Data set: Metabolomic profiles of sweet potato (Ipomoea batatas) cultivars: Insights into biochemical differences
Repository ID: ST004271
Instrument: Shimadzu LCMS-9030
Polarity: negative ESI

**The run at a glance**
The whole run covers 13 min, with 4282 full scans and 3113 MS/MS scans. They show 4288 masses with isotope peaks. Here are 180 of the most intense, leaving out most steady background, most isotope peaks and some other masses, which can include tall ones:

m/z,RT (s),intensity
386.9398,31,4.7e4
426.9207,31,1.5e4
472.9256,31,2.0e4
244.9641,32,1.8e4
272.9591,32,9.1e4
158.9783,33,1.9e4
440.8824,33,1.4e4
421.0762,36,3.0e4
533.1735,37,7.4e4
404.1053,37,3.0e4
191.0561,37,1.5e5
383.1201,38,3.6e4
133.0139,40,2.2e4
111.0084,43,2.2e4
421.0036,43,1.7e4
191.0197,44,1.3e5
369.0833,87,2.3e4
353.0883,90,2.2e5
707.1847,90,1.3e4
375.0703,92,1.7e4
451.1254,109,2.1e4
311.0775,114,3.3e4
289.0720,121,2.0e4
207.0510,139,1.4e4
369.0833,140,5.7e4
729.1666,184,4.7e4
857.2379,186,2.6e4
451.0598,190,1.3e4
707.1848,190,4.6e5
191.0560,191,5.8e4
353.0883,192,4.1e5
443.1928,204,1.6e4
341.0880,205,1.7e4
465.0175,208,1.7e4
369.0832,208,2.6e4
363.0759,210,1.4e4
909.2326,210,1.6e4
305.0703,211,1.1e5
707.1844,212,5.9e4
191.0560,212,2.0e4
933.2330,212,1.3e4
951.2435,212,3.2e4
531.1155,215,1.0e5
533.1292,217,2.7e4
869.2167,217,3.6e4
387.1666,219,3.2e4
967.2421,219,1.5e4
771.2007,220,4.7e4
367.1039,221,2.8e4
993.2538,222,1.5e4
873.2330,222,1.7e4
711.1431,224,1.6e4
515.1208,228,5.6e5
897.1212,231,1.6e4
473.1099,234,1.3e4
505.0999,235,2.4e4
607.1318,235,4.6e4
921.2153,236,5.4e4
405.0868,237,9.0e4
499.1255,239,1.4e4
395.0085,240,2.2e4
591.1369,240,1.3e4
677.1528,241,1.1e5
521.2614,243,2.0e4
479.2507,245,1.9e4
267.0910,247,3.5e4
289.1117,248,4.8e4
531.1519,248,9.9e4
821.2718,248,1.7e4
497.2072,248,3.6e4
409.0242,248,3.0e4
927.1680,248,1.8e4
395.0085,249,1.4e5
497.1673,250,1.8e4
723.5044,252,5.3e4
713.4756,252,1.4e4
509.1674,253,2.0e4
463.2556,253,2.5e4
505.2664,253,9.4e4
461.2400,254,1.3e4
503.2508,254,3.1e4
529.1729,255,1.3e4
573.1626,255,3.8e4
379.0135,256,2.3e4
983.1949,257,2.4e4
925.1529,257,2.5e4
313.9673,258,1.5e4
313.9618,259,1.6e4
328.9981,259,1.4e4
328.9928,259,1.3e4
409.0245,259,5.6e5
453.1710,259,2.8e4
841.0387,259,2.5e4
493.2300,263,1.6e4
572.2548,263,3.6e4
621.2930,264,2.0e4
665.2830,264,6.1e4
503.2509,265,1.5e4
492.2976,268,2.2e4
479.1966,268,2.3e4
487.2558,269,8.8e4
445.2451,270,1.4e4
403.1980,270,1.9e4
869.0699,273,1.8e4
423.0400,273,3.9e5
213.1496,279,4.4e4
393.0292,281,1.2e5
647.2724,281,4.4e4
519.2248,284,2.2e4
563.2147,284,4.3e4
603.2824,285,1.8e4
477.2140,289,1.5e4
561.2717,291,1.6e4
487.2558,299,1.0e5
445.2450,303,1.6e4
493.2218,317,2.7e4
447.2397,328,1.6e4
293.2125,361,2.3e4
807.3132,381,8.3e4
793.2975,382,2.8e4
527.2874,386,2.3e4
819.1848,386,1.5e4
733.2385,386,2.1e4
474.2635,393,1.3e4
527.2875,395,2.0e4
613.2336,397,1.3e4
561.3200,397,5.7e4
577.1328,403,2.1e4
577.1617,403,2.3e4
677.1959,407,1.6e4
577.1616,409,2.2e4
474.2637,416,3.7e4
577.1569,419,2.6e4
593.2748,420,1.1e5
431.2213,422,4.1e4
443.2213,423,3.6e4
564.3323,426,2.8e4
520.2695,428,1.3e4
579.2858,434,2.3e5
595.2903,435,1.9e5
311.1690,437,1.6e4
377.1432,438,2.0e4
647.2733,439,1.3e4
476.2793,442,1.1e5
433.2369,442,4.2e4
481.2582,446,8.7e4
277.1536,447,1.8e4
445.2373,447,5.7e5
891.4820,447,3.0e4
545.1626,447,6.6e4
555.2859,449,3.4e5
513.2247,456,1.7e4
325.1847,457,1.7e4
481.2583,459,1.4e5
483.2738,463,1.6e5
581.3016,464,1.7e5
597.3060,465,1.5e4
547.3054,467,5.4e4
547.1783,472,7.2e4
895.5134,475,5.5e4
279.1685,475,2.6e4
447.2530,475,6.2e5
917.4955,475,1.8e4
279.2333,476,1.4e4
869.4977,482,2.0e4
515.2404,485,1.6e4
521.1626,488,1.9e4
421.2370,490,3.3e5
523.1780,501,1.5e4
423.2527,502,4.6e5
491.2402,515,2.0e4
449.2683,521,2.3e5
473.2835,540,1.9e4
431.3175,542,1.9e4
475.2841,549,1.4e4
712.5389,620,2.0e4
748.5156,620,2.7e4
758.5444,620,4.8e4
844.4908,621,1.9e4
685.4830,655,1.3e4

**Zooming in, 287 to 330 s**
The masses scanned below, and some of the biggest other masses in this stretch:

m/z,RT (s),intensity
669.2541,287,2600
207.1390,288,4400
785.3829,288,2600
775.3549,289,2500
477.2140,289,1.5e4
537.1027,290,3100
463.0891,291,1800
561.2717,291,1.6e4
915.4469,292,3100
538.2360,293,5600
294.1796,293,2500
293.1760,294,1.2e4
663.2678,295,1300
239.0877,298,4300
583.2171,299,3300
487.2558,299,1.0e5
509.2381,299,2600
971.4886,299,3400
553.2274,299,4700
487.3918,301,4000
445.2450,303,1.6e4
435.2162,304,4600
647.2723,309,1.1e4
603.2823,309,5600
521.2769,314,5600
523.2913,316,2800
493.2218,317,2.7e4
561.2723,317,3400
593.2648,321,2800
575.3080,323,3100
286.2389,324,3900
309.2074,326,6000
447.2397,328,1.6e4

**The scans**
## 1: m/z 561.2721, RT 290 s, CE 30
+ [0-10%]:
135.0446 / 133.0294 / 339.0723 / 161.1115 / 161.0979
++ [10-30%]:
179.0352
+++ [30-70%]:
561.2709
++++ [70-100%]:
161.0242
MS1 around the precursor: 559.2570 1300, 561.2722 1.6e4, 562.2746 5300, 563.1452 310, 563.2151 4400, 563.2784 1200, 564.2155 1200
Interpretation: Likely formula C30H42O10 ([M-H]-, ion C30H41O10-). Estimated probability 0.92. Class: Prenol lipids.
Peaks: m/z 561.2709 precursor | m/z 339.0723 C15H15O9- | m/z 179.0352 C9H7O4- | m/z 161.0242 C9H5O3- | m/z 135.0446 C8H7O2- | m/z 133.0294 C8H5O2-

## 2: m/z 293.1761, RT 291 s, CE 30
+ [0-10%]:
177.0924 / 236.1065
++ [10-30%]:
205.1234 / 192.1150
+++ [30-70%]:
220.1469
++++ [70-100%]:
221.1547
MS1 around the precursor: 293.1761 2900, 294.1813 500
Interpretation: 3-(3,5-Di-tert-butyl-1-hydroxy-4-oxocyclohexa-2,5-dien-1-yl)propanoic acid, C17H26O4, [M-H]-, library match (level 2). SMILES CC(C)(C)C1=CC(O)(CCC(=O)O)C=C(C(C)(C)C)C1=O.
Peaks: m/z 221.1547 C14H21O2- | m/z 220.1469 C14H20O2-• | m/z 205.1234 C13H17O2- | m/z 192.1150 C12H16O2-• | m/z 177.0924 C11H13O2-

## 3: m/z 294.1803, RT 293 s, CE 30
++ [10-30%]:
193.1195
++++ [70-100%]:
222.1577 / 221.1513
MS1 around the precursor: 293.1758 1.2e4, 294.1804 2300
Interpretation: Tentative composition C17H25O4-. What was isolated is the M+1 isotope of that ion.

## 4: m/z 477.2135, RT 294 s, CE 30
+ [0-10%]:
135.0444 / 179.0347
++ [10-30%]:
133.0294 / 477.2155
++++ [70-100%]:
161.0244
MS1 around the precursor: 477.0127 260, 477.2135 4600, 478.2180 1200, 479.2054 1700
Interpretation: Likely formula C25H34O9 ([M-H]-, ion C25H33O9-). Estimated probability 0.99.
Peaks: m/z 477.2155 precursor | m/z 179.0347 C9H7O4- | m/z 161.0244 C9H5O3- | m/z 135.0444 C8H7O2- | m/z 133.0294 C8H5O2-

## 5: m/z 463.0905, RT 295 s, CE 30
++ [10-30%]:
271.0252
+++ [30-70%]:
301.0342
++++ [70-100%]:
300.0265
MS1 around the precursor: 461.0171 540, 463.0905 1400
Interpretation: [M-H]- of C21H20O12; probably Hyperoside, O=c1c(OC2OC(CO)C(O)C(O)C2O)c(-c2ccc(O)c(O)c2)oc2cc(O)cc(O)c12 or a near isomer. Estimated probability 0.81. Class: Flavonoids.
Peaks: m/z 301.0342 C15H9O7- | m/z 300.0265 C15H8O7-•
Candidates for C21H20O12 [M-H]-, with the chance of each: Hyperoside, O=c1c(OC2OC(CO)C(O)C(O)C2O)c(-c2ccc(O)c(O)c2)oc2cc(O)cc(O)c12 (0.28) | Isoquercitroside, O=c1c(OC2OC(C(O)CO)C(O)C2O)c(-c2ccc(O)c(O)c2)oc2cc(O)cc(O)c12 (0.09) | something else (0.63)

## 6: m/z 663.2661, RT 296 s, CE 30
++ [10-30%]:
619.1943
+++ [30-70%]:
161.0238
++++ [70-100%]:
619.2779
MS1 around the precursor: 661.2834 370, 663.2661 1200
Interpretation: Likely formula C33H44O14 ([M-H]-, ion C33H43O14-). Estimated probability 0.96.
Peaks: m/z 619.2779 C32H43O12- | m/z 161.0238 C9H5O3-

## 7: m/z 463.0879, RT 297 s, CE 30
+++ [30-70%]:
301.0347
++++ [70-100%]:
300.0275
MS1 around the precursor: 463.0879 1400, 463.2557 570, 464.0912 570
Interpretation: [M-H]- of C21H20O12; probably Hyperoside, O=c1c(OC2OC(CO)C(O)C(O)C2O)c(-c2ccc(O)c(O)c2)oc2cc(O)cc(O)c12 or a near isomer. Estimated probability 0.81. Class: Flavonoids.
Peaks: m/z 301.0347 C15H9O7- | m/z 300.0275 C15H8O7-•
Candidates for C21H20O12 [M-H]-, with the chance of each: Hyperoside, O=c1c(OC2OC(CO)C(O)C(O)C2O)c(-c2ccc(O)c(O)c2)oc2cc(O)cc(O)c12 (0.28) | Isoquercitroside, O=c1c(OC2OC(C(O)CO)C(O)C2O)c(-c2ccc(O)c(O)c2)oc2cc(O)cc(O)c12 (0.09) | something else (0.63)

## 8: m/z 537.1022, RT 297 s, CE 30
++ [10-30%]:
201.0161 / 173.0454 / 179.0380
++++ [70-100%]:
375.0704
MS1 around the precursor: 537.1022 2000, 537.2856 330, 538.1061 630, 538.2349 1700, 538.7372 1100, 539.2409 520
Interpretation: Likely 3,4-di-O-caffeoylquinic acid, O=C(C=Cc1ccc(O)c(O)c1)OC1CC(O)(C(=O)O)CC(O)C1OC(=O)C=Cc1ccc(O)c(O)c1 (C25H24O12, [M+Na-2H]-). Estimated probability 0.74. Class: Organooxygen compounds. Another ion of the same compound would help confirm this.
Peaks: m/z 201.0161 C9H6NaO4- | m/z 173.0454 C7H9O5-

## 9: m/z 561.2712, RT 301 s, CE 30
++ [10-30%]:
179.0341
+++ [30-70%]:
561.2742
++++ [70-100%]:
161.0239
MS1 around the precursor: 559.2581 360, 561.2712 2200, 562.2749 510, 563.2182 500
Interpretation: Likely formula C30H42O10 ([M-H]-, ion C30H41O10-). Estimated probability 0.92. Class: Prenol lipids.
Peaks: m/z 561.2742 precursor | m/z 179.0341 C9H7O4- | m/z 161.0239 C9H5O3-

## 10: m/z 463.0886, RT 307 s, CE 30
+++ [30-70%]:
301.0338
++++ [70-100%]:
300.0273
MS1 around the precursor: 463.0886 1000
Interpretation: [M-H]- of C21H20O12; probably Hyperoside, O=c1c(OC2OC(CO)C(O)C(O)C2O)c(-c2ccc(O)c(O)c2)oc2cc(O)cc(O)c12 or a near isomer. Estimated probability 0.81. Class: Flavonoids.
Peaks: m/z 301.0338 C15H9O7- | m/z 300.0273 C15H8O7-•
Candidates for C21H20O12 [M-H]-, with the chance of each: Hyperoside, O=c1c(OC2OC(CO)C(O)C(O)C2O)c(-c2ccc(O)c(O)c2)oc2cc(O)cc(O)c12 (0.28) | Isoquercitroside, O=c1c(OC2OC(C(O)CO)C(O)C2O)c(-c2ccc(O)c(O)c2)oc2cc(O)cc(O)c12 (0.09) | something else (0.63)

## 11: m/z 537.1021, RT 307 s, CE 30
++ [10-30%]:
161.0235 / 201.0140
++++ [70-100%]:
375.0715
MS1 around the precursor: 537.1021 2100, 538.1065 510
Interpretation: Likely 3,4-di-O-caffeoylquinic acid, O=C(C=Cc1ccc(O)c(O)c1)OC1CC(O)(C(=O)O)CC(O)C1OC(=O)C=Cc1ccc(O)c(O)c1 (C25H24O12, [M+Na-2H]-). Estimated probability 0.74. Class: Organooxygen compounds. Another ion of the same compound would help confirm this.
Peaks: m/z 375.0715 C18H15O9- | m/z 161.0235 C9H5O3-

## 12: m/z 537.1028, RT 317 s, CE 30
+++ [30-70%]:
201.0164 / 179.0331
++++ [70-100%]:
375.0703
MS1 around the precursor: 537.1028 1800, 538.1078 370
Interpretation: Likely 3,4-di-O-caffeoylquinic acid, O=C(C=Cc1ccc(O)c(O)c1)OC1CC(O)(C(=O)O)CC(O)C1OC(=O)C=Cc1ccc(O)c(O)c1 (C25H24O12, [M+Na-2H]-). Another ion of the same compound would help confirm this. Estimated probability 0.74.
Peaks: m/z 201.0164 C9H6NaO4- | m/z 179.0331 C7H8NaO4-

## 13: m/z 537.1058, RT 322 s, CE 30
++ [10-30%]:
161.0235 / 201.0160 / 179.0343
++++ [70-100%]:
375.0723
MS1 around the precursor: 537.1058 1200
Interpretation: Tentative composition C27H21O12-. Estimated probability 0.62.
Peaks: m/z 375.0723 C18H15O9- | m/z 179.0343 C9H7O4- | m/z 161.0235 C9H5O3-

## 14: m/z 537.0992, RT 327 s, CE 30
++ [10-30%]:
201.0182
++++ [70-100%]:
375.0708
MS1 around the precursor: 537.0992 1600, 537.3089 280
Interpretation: Tentatively 3,4-di-O-caffeoylquinic acid, O=C(C=Cc1ccc(O)c(O)c1)OC1CC(O)(C(=O)O)CC(O)C1OC(=O)C=Cc1ccc(O)c(O)c1 (C25H24O12, [M+Na-2H]-). Another ion of the same compound would help confirm this. Estimated probability 0.66.

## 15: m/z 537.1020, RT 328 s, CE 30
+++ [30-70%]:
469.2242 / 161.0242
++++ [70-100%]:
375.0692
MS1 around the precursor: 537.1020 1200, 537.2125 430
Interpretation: Ion formula C25H22NaO12-; adduct and structure open. Estimated probability 0.98. Class: Organooxygen compounds. Another ion of the same compound would help confirm this.
Peaks: m/z 375.0692 C16H16NaO9- | m/z 161.0242 C9H5O3-

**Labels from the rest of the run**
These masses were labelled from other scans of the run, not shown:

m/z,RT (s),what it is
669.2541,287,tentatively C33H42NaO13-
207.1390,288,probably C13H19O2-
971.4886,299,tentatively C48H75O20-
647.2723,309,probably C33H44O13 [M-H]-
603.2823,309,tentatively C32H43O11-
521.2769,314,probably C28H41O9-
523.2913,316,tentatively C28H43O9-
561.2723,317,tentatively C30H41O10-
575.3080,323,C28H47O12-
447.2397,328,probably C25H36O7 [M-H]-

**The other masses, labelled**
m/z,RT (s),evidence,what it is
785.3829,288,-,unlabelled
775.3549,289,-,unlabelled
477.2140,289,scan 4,probably C25H34O9 [M-H]-
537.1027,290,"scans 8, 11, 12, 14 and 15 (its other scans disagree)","likely 3,4-di-O-caffeoylquinic acid, C25H24O12 [M+Na-2H]-"
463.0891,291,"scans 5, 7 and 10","likely Hyperoside or an isomer, C21H20O12 [M-H]-"
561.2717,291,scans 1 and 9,probably C30H42O10 [M-H]-
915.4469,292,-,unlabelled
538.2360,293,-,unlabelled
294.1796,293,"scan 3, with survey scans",probably an isotope peak of 293.1760
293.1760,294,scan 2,"putatively 3-(3,5-Di-tert-butyl-1-hydroxy-4-oxocyclohexa-2,5-dien-1-yl)propanoic acid, C17H26O4 [M-H]-, usually a lab contaminant"
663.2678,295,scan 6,probably C33H44O14 [M-H]-
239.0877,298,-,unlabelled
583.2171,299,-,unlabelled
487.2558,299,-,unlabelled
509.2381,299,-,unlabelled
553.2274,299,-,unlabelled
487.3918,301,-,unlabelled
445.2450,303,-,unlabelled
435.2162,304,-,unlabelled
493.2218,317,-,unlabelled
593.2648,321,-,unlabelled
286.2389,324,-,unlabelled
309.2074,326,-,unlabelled